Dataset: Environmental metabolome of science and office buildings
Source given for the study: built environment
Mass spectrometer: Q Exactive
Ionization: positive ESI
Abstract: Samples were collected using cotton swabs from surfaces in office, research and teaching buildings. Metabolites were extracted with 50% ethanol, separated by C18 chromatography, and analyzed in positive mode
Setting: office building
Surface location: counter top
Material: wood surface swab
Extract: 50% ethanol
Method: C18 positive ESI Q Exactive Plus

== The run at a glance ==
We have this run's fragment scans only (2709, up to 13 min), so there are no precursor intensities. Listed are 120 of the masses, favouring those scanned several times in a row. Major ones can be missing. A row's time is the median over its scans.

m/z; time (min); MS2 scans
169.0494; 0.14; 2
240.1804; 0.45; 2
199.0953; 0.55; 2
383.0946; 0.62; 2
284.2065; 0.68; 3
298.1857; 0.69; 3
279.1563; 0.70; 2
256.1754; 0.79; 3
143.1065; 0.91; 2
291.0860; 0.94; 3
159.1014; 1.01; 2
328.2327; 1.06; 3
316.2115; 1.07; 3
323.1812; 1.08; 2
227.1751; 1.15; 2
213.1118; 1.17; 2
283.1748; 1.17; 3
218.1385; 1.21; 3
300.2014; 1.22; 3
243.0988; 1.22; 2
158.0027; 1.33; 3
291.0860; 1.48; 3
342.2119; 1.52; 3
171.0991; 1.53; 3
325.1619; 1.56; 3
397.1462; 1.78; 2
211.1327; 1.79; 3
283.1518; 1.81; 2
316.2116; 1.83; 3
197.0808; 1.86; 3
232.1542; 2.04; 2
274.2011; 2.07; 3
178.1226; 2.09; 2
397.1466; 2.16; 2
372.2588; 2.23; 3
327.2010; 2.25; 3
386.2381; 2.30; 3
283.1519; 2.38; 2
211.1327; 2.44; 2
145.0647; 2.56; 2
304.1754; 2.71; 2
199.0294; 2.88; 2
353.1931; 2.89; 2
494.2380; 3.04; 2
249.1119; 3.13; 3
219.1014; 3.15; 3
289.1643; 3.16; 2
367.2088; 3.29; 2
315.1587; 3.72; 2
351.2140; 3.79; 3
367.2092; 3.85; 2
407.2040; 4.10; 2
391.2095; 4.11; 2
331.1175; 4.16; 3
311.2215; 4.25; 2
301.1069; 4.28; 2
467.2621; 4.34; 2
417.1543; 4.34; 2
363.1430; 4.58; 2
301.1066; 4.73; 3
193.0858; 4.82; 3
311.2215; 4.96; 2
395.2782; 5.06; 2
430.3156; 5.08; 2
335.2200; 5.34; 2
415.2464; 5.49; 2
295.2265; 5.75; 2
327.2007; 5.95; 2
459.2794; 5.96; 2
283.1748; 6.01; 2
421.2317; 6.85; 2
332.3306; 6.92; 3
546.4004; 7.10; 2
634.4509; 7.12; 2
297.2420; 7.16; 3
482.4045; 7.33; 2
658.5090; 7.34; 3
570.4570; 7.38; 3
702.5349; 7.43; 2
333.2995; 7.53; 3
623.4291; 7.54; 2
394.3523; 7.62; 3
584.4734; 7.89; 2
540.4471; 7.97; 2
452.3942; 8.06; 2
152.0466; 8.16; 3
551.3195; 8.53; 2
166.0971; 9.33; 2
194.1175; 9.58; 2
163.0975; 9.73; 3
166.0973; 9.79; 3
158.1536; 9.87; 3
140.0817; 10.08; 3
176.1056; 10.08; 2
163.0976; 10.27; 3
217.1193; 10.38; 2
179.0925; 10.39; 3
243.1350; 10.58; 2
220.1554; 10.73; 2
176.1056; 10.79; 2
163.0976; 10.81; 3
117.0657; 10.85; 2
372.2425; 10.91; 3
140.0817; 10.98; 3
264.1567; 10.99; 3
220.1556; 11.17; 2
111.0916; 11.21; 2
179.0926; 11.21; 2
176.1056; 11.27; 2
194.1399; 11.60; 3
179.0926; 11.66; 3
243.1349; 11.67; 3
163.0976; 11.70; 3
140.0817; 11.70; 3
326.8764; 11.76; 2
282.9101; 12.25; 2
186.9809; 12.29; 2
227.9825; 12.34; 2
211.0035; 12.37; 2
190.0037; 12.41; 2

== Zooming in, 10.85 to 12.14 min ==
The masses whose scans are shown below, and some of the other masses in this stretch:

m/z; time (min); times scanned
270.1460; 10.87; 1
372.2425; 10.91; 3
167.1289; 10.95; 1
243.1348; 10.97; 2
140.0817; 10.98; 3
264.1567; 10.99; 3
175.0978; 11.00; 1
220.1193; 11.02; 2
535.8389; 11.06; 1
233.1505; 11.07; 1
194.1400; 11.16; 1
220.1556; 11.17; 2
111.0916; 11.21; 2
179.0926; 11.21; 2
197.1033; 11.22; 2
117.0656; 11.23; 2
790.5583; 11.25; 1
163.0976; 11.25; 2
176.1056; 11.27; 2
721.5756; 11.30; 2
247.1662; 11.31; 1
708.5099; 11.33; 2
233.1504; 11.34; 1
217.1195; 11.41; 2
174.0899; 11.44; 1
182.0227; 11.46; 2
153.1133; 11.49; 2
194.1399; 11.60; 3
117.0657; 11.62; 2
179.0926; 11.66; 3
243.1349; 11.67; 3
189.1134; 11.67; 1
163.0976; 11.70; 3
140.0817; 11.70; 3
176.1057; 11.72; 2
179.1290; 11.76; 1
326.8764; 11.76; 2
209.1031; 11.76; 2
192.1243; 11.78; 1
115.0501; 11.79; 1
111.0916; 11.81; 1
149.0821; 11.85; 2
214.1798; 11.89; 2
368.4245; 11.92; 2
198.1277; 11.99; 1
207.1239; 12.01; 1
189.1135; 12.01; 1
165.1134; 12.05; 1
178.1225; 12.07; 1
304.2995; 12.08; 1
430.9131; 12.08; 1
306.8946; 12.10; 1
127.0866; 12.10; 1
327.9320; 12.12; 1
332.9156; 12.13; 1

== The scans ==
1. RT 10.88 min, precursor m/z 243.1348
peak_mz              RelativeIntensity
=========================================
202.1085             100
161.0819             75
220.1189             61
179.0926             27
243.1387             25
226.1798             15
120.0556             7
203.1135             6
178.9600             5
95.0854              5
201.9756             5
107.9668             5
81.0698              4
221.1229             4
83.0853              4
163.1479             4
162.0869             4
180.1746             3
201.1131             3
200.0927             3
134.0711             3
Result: Composition C12H15N6+; not identified further. Another ion of the same compound would help confirm this. Estimated probability 0.97.
Peaks: 81.0698 = C6H9+; 95.0854 = C7H11+; 120.0556 = C6H6N3+; 161.0819 = C8H9N4+ (C4H6N2 lost); 202.1085 = C10H12N5+ (C2H3N lost)

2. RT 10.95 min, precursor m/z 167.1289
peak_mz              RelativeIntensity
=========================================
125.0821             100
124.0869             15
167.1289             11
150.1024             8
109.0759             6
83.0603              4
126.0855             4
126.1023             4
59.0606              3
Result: Composition C8H15N4+; not identified further. Estimated probability 1.00.
Peaks: 109.0759 = C6H9N2+ (C2H6N2 lost); 124.0869 = C6H10N3+ (C2H5N lost); 125.0821 = C5H9N4+ (C3H6 lost); 150.1024 = C8H12N3+ (NH3 lost); 167.1289 = C8H15N4+ precursor

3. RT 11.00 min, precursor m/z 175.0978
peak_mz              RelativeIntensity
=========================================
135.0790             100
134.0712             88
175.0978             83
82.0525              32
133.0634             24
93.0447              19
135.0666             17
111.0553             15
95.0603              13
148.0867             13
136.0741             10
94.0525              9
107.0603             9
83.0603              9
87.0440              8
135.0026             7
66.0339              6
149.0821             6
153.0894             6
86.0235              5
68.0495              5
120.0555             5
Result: Composition C9H11N4+; not identified further. Estimated probability 0.99.
Peaks: 66.0339 = C4H4N+; 68.0495 = C4H6N+; 83.0603 = C4H7N2+ (C5H4N2 lost); 93.0447 = C5H5N2+ (C4H6N2 lost); 95.0603 = C5H7N2+ (C4H4N2 lost); 107.0603 = C6H7N2+ (C3H4N2 lost); 120.0555 = C6H6N3+ (C3H5N lost); 133.0634 = C7H7N3+•; 134.0712 = C7H8N3+ (C2H3N lost); 135.0666 = C6H7N4+ (C3H4 lost); 135.0790 = C7H9N3+•; 148.0867 = C8H10N3+ (HCN lost); 149.0821 = C7H9N4+ (C2H2 lost); 175.0978 = C9H11N4+ precursor

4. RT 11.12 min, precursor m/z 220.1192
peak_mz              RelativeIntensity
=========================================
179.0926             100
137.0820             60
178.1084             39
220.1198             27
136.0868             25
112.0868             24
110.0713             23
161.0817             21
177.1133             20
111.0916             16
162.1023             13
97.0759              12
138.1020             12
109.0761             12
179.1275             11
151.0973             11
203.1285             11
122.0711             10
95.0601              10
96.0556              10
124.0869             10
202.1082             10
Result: Tentative composition C10H14N5O+. Estimated probability 0.69.
Peaks: 95.0601 = C5H7N2+; 96.0556 = C4H6N3+; 97.0759 = C5H9N2+; 109.0761 = C6H9N2+; 110.0713 = C5H8N3+; 111.0916 = C6H11N2+; 112.0868 = C5H10N3+; 122.0711 = C6H8N3+ (C4H6N2O lost); 124.0869 = C6H10N3+ (C4H4N2O lost); 136.0868 = C7H10N3+ (C3H4N2O lost); 137.0820 = C6H9N4+ (C4H5NO lost); 138.1020 = C7H12N3+ (C3H2N2O lost); 151.0973 = C7H11N4+ (C3H3NO lost); 161.0817 = C8H9N4+ (C2H5NO lost); 162.1023 = C9H12N3+ (CH2N2O lost); 178.1084 = C8H12N5+ (C2H2O lost); 179.0926 = C8H11N4O+ (C2H3N lost); 202.1082 = C10H12N5+ (H2O lost); 220.1198 = C10H14N5O+ precursor

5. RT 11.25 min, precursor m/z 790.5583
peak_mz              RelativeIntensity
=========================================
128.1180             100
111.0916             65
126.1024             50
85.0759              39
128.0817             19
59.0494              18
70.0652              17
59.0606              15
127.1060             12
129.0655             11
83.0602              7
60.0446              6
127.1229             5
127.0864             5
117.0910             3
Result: Small ions: 129.0655 C5H9N2O2+, 128.1180 C6H14N3+, 128.0817 C5H10N3O+, 127.1229 C7H15N2+, 126.1024 C6H12N3+, 111.0916 C6H11N2+, 85.0759 C4H9N2+, 83.0602 C4H7N2+, 70.0652 C4H8N+, 60.0446 C2H6NO+, 59.0606 C2H7N2+, 59.0494 C3H7O+. Often a marker: 70.0652 (proline immonium); isomers are possible. No formula scored well. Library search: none.

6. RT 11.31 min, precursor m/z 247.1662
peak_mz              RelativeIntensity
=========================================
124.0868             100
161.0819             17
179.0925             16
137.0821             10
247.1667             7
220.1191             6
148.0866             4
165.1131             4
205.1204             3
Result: Composition C12H19N6+; not identified further. Estimated probability 0.97.
Peaks: 124.0868 = C6H10N3+; 137.0821 = C6H9N4+; 161.0819 = C8H9N4+ (C4H10N2 lost); 247.1667 = C12H19N6+ precursor

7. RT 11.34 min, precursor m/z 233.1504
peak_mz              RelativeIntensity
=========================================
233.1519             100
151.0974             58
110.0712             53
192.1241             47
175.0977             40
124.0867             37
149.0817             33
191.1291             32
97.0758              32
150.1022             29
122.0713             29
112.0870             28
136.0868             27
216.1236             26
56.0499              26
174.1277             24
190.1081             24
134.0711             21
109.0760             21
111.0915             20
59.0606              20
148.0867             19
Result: Composition C11H17N6+; not identified further. Another ion of the same compound would help confirm this. Estimated probability 0.98.
Peaks: 56.0499 = C3H6N+; 59.0606 = C2H7N2+; 97.0758 = C5H9N2+; 109.0760 = C6H9N2+; 110.0712 = C5H8N3+; 111.0915 = C6H11N2+; 112.0870 = C5H10N3+; 122.0713 = C6H8N3+; 124.0867 = C6H10N3+; 134.0711 = C7H8N3+ (C4H9N3 lost); 136.0868 = C7H10N3+ (C4H7N3 lost); 148.0867 = C8H10N3+ (C3H7N3 lost); 149.0817 = C7H9N4+ (C4H8N2 lost); 150.1022 = C8H12N3+ (C3H5N3 lost); 151.0974 = C7H11N4+ (C4H6N2 lost); 175.0977 = C9H11N4+ (C2H6N2 lost); 190.1081 = C9H12N5+ (C2H5N lost); 191.1291 = C10H15N4+ (CH2N2 lost); 192.1241 = C9H14N5+ (C2H3N lost); 216.1236 = C11H14N5+ (NH3 lost); 233.1519 = C11H17N6+ precursor

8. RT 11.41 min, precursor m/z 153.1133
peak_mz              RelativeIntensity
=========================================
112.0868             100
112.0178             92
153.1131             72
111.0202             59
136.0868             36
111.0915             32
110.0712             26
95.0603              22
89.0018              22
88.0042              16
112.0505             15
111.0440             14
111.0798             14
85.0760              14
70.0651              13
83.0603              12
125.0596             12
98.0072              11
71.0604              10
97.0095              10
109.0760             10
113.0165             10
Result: Composition C7H13N4+; not identified further. Estimated probability 0.97.
Peaks: 70.0651 = C4H8N+ (C3H5N3 lost); 71.0604 = C3H7N2+ (C4H6N2 lost); 83.0603 = C4H7N2+ (C3H6N2 lost); 85.0760 = C4H9N2+ (C3H4N2 lost); 95.0603 = C5H7N2+ (C2H6N2 lost); 109.0760 = C6H9N2+ (CH4N2 lost); 110.0712 = C5H8N3+ (C2H5N lost); 111.0915 = C6H11N2+ (CH2N2 lost); 112.0868 = C5H10N3+ (C2H3N lost); 136.0868 = C7H10N3+ (NH3 lost); 153.1131 = C7H13N4+ precursor

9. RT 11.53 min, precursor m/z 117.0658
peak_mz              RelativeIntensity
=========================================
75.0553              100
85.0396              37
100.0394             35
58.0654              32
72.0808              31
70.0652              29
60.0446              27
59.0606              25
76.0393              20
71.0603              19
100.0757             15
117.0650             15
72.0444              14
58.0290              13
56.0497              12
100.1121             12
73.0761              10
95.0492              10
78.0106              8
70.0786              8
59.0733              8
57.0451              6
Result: C4H9N2O2+; most likely C4H8N2O2 as [M+H]+. No structure assigned. Estimated probability 0.91.
Peaks: 56.0497 = C3H6N+ (CH3NO2 lost); 57.0451 = C2H5N2+ (C2H4O2 lost); 58.0290 = C2H4NO+ (C2H5NO lost); 58.0654 = C3H8N+ (CHNO2 lost); 59.0606 = C2H7N2+ (C2H2O2 lost); 60.0446 = C2H6NO+ (C2H3NO lost); 71.0603 = C3H7N2+ (CH2O2 lost); 72.0444 = C3H6NO+ (CH3NO lost); 73.0761 = C3H9N2+ (CO2 lost); 75.0553 = C2H7N2O+ (C2H2O lost); 76.0393 = C2H6NO2+ (C2H3N lost); 85.0396 = C3H5N2O+ (CH4O lost); 100.0394 = C4H6NO2+ (NH3 lost); 117.0650 = C4H9N2O2+ precursor

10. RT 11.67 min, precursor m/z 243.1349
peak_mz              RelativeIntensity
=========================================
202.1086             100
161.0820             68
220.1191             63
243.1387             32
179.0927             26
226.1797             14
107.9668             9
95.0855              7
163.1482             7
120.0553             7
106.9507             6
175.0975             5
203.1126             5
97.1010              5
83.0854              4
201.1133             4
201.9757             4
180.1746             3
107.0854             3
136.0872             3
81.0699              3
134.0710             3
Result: Composition C12H15N6+; not identified further. Another ion of the same compound would help confirm this. Estimated probability 0.97.
Peaks: 83.0854 = C6H11+; 95.0855 = C7H11+; 120.0553 = C6H6N3+; 161.0820 = C8H9N4+ (C4H6N2 lost); 175.0975 = C9H11N4+ (C3H4N2 lost); 201.1133 = C11H13N4+ (CH2N2 lost); 202.1086 = C10H12N5+ (C2H3N lost)

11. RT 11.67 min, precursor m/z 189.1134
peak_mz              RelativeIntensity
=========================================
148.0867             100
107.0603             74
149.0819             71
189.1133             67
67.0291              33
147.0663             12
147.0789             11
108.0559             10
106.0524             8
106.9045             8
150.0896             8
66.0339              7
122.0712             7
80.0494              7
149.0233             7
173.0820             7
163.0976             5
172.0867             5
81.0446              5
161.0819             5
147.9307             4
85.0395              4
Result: Composition C10H13N4+; not identified further. Estimated probability 0.97.
Peaks: 66.0339 = C4H4N+; 67.0291 = C3H3N2+; 80.0494 = C5H6N+; 81.0446 = C4H5N2+; 107.0603 = C6H7N2+ (C4H6N2 lost); 108.0559 = C5H6N3+ (C5H7N lost); 122.0712 = C6H8N3+ (C4H5N lost); 147.0663 = C7H7N4+ (C3H6 lost); 147.0789 = C8H9N3+•; 148.0867 = C8H10N3+ (C2H3N lost); 149.0819 = C7H9N4+ (C3H4 lost); 161.0819 = C8H9N4+ (C2H4 lost); 163.0976 = C8H11N4+ (C2H2 lost); 172.0867 = C10H10N3+ (NH3 lost); 173.0820 = C9H9N4+ (CH4 lost); 189.1133 = C10H13N4+ precursor

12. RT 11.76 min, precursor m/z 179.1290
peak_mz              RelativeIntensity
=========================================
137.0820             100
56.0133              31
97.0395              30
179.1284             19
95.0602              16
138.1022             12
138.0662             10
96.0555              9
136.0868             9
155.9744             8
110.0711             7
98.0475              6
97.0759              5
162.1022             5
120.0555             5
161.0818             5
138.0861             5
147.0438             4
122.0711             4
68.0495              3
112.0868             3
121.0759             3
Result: Composition C9H15N4+; not identified further. Estimated probability 1.00.
Peaks: 95.0602 = C5H7N2+ (C4H8N2 lost); 96.0555 = C4H6N3+ (C5H9N lost); 97.0759 = C5H9N2+ (C4H6N2 lost); 110.0711 = C5H8N3+ (C4H7N lost); 120.0555 = C6H6N3+ (C3H9N lost); 136.0868 = C7H10N3+ (C2H5N lost); 137.0820 = C6H9N4+ (C3H6 lost); 138.1022 = C7H12N3+ (C2H3N lost); 162.1022 = C9H12N3+ (NH3 lost); 179.1284 = C9H15N4+ precursor

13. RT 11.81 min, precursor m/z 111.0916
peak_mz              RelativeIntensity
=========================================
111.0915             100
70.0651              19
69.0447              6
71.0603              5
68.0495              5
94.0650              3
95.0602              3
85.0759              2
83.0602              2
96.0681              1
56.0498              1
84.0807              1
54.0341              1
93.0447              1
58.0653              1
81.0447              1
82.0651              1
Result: Composition C6H11N2+; not identified further. Estimated probability 1.00.
Peaks: 54.0341 = C3H4N+ (C3H7N lost); 56.0498 = C3H6N+ (C3H5N lost); 68.0495 = C4H6N+ (C2H5N lost); 69.0447 = C3H5N2+ (C3H6 lost); 70.0651 = C4H8N+ (C2H3N lost); 71.0603 = C3H7N2+ (C3H4 lost); 83.0602 = C4H7N2+ (C2H4 lost); 84.0807 = C5H10N+ (HCN lost); 85.0759 = C4H9N2+ (C2H2 lost); 94.0650 = C6H8N+ (NH3 lost); 95.0602 = C5H7N2+ (CH4 lost); 111.0915 = C6H11N2+ precursor

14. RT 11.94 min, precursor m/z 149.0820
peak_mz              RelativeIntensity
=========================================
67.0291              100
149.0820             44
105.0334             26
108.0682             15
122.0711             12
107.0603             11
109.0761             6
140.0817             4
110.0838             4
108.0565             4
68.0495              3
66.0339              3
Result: Composition C7H9N4+; not identified further. Estimated probability 1.00.
Peaks: 67.0291 = C3H3N2+ (C4H6N2 lost); 107.0603 = C6H7N2+ (CH2N2 lost); 108.0682 = C6H8N2+•; 109.0761 = C6H9N2+ (CN2 lost); 122.0711 = C6H8N3+ (HCN lost); 149.0820 = C7H9N4+ precursor

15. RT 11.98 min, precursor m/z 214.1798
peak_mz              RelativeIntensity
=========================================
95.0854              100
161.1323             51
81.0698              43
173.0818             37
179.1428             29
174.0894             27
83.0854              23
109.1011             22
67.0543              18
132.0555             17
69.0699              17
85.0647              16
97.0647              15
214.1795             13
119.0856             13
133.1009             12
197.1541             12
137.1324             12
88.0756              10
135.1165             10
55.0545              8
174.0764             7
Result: Composition C12H24NO2+; not identified further. Estimated probability 0.99.
Peaks: 55.0545 = C4H7+; 67.0543 = C5H7+; 69.0699 = C5H9+; 81.0698 = C6H9+; 83.0854 = C6H11+; 85.0647 = C5H9O+; 95.0854 = C7H11+; 97.0647 = C6H9O+; 109.1011 = C8H13+; 119.0856 = C9H11+; 133.1009 = C10H13+; 135.1165 = C10H15+; 137.1324 = C10H17+ (C2H7NO2 lost); 161.1323 = C12H17+ (2 H2O + NH3 lost); 179.1428 = C12H19O+ (H2O + NH3 lost); 197.1541 = C12H21O2+ (NH3 lost); 214.1795 = C12H24NO2+ precursor

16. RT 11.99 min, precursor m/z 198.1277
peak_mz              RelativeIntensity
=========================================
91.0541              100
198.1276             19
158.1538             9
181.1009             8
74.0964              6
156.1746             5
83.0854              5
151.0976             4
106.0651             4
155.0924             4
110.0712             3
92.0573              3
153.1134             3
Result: Composition C14H16N+; not identified further. Estimated probability 1.00.
Peaks: 83.0854 = C6H11+; 91.0541 = C7H7+; 181.1009 = C14H13+ (NH3 lost); 198.1276 = C14H16N+ precursor

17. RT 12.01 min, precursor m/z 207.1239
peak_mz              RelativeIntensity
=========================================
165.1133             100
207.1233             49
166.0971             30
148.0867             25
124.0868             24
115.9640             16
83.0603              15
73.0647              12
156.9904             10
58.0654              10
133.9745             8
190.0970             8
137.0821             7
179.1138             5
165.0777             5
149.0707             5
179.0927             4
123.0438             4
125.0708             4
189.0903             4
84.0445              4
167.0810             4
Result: Composition C10H15N4O+; not identified further. Estimated probability 0.95.
Peaks: 58.0654 = C3H8N+; 73.0647 = C4H9O+; 83.0603 = C4H7N2+; 124.0868 = C6H10N3+ (C4H5NO lost); 125.0708 = C6H9N2O+ (C4H6N2 lost); 137.0821 = C6H9N4+ (C4H6O lost); 148.0867 = C8H10N3+ (C2H5NO lost); 149.0707 = C8H9N2O+ (C2H6N2 lost); 165.0777 = C7H9N4O+ (C3H6 lost); 165.1133 = C8H13N4+ (C2H2O lost); 166.0971 = C8H12N3O+ (C2H3N lost); 179.0927 = C8H11N4O+ (C2H4 lost); 190.0970 = C10H12N3O+ (NH3 lost); 207.1233 = C10H15N4O+ precursor

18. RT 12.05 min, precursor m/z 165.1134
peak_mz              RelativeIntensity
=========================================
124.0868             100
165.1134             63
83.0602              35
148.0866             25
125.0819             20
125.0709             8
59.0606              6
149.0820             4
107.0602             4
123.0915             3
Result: Composition C8H13N4+; not identified further. Estimated probability 1.00.
Peaks: 59.0606 = C2H7N2+; 83.0602 = C4H7N2+ (C4H6N2 lost); 124.0868 = C6H10N3+ (C2H3N lost); 125.0819 = C5H9N4+ (C3H4 lost); 148.0866 = C8H10N3+ (NH3 lost); 149.0820 = C7H9N4+ (CH4 lost); 165.1134 = C8H13N4+ precursor

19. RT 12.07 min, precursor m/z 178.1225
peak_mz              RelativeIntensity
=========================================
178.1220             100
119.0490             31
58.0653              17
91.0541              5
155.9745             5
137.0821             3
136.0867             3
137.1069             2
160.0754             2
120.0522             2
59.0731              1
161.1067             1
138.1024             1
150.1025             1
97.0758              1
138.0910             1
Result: Composition C11H16NO+; not identified further. Estimated probability 1.00.
Chance of each structure for C11H16NO [M]+: trimethyl(phenacyl)azanium, C[N+](C)(C)CC(=O)c1ccccc1, p=0.40; (2-formylphenyl)methyl-trimethylazanium, C[N+](C)(C)Cc1ccccc1C=O, p=0.14; (3-formylphenyl)methyl-trimethylazanium, C[N+](C)(C)Cc1cccc(C=O)c1, p=0.10; (4-formylphenyl)methyl-trimethylazanium, C[N+](C)(C)Cc1ccc(C=O)cc1, p=0.03; other, p=0.33
Peaks: 58.0653 = C3H8N+; 91.0541 = C7H7+ (C4H9NO lost); 119.0490 = C8H7O+ (C3H9N lost); 178.1220 = C11H16NO+ precursor

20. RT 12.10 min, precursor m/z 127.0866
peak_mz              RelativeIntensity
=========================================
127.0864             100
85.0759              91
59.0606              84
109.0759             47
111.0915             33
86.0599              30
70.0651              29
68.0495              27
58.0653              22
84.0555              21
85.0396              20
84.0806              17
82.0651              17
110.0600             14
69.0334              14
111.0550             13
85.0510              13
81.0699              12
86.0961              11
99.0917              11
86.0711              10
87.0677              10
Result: Composition C6H11N2O+; not identified further. Estimated probability 1.00.
Peaks: 58.0653 = C3H8N+ (C3H3NO lost); 59.0606 = C2H7N2+ (C4H4O lost); 68.0495 = C4H6N+ (C2H5NO lost); 69.0334 = C4H5O+ (C2H6N2 lost); 70.0651 = C4H8N+ (C2H3NO lost); 82.0651 = C5H8N+ (CH3NO lost); 84.0806 = C5H10N+ (HNCO lost); 85.0396 = C3H5N2O+ (C3H6 lost); 85.0759 = C4H9N2+ (C2H2O lost); 86.0599 = C4H8NO+ (C2H3N lost); 99.0917 = C5H11N2+ (CO lost); 109.0759 = C6H9N2+ (H2O lost); 110.0600 = C6H8NO+ (NH3 lost); 111.0550 = C5H7N2O+ (CH4 lost); 127.0864 = C6H11N2O+ precursor

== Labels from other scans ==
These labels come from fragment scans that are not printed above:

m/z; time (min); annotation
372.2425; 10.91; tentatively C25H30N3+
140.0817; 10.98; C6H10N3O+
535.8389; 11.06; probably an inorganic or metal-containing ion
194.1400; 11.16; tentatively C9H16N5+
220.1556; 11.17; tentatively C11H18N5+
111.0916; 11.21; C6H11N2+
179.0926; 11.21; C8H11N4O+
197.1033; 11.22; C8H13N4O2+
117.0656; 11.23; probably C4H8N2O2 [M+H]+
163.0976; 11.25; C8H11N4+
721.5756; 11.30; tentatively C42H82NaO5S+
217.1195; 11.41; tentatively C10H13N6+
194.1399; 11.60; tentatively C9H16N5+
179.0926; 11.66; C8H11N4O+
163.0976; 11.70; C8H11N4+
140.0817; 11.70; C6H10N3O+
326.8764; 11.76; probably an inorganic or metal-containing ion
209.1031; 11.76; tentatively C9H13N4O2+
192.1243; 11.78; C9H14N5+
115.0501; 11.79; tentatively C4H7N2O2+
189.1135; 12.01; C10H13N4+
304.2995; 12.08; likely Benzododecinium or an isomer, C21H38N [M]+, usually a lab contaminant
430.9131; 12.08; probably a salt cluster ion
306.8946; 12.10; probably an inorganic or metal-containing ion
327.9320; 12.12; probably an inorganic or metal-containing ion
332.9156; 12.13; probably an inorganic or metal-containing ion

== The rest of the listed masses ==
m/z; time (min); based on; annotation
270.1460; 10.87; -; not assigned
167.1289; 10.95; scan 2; C8H15N4+
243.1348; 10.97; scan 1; probably C12H15N6+
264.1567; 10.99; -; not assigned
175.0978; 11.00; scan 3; C9H11N4+
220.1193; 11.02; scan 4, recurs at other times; tentatively C10H14N5O+ (perhaps background, or a peak's tail)
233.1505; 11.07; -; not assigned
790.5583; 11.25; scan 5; not assigned
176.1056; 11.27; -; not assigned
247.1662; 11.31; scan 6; C12H19N6+
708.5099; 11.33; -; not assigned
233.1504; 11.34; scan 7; probably C11H17N6+
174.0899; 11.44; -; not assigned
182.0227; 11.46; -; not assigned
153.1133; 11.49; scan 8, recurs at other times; C7H13N4+ (perhaps background, or a peak's tail)
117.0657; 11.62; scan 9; probably C4H8N2O2 [M+H]+
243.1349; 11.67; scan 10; probably C12H15N6+
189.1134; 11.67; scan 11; C10H13N4+
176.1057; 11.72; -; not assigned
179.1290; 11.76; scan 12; C9H15N4+
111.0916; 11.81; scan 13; C6H11N2+
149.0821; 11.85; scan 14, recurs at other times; C7H9N4+ (perhaps background, or a peak's tail)
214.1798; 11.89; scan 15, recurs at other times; C12H24NO2+ (perhaps background, or a peak's tail)
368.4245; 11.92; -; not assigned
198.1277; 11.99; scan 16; C14H16N+
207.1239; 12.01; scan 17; C10H15N4O+
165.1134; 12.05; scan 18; C8H13N4+
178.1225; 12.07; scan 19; C11H16NO+
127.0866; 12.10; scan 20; C6H11N2O+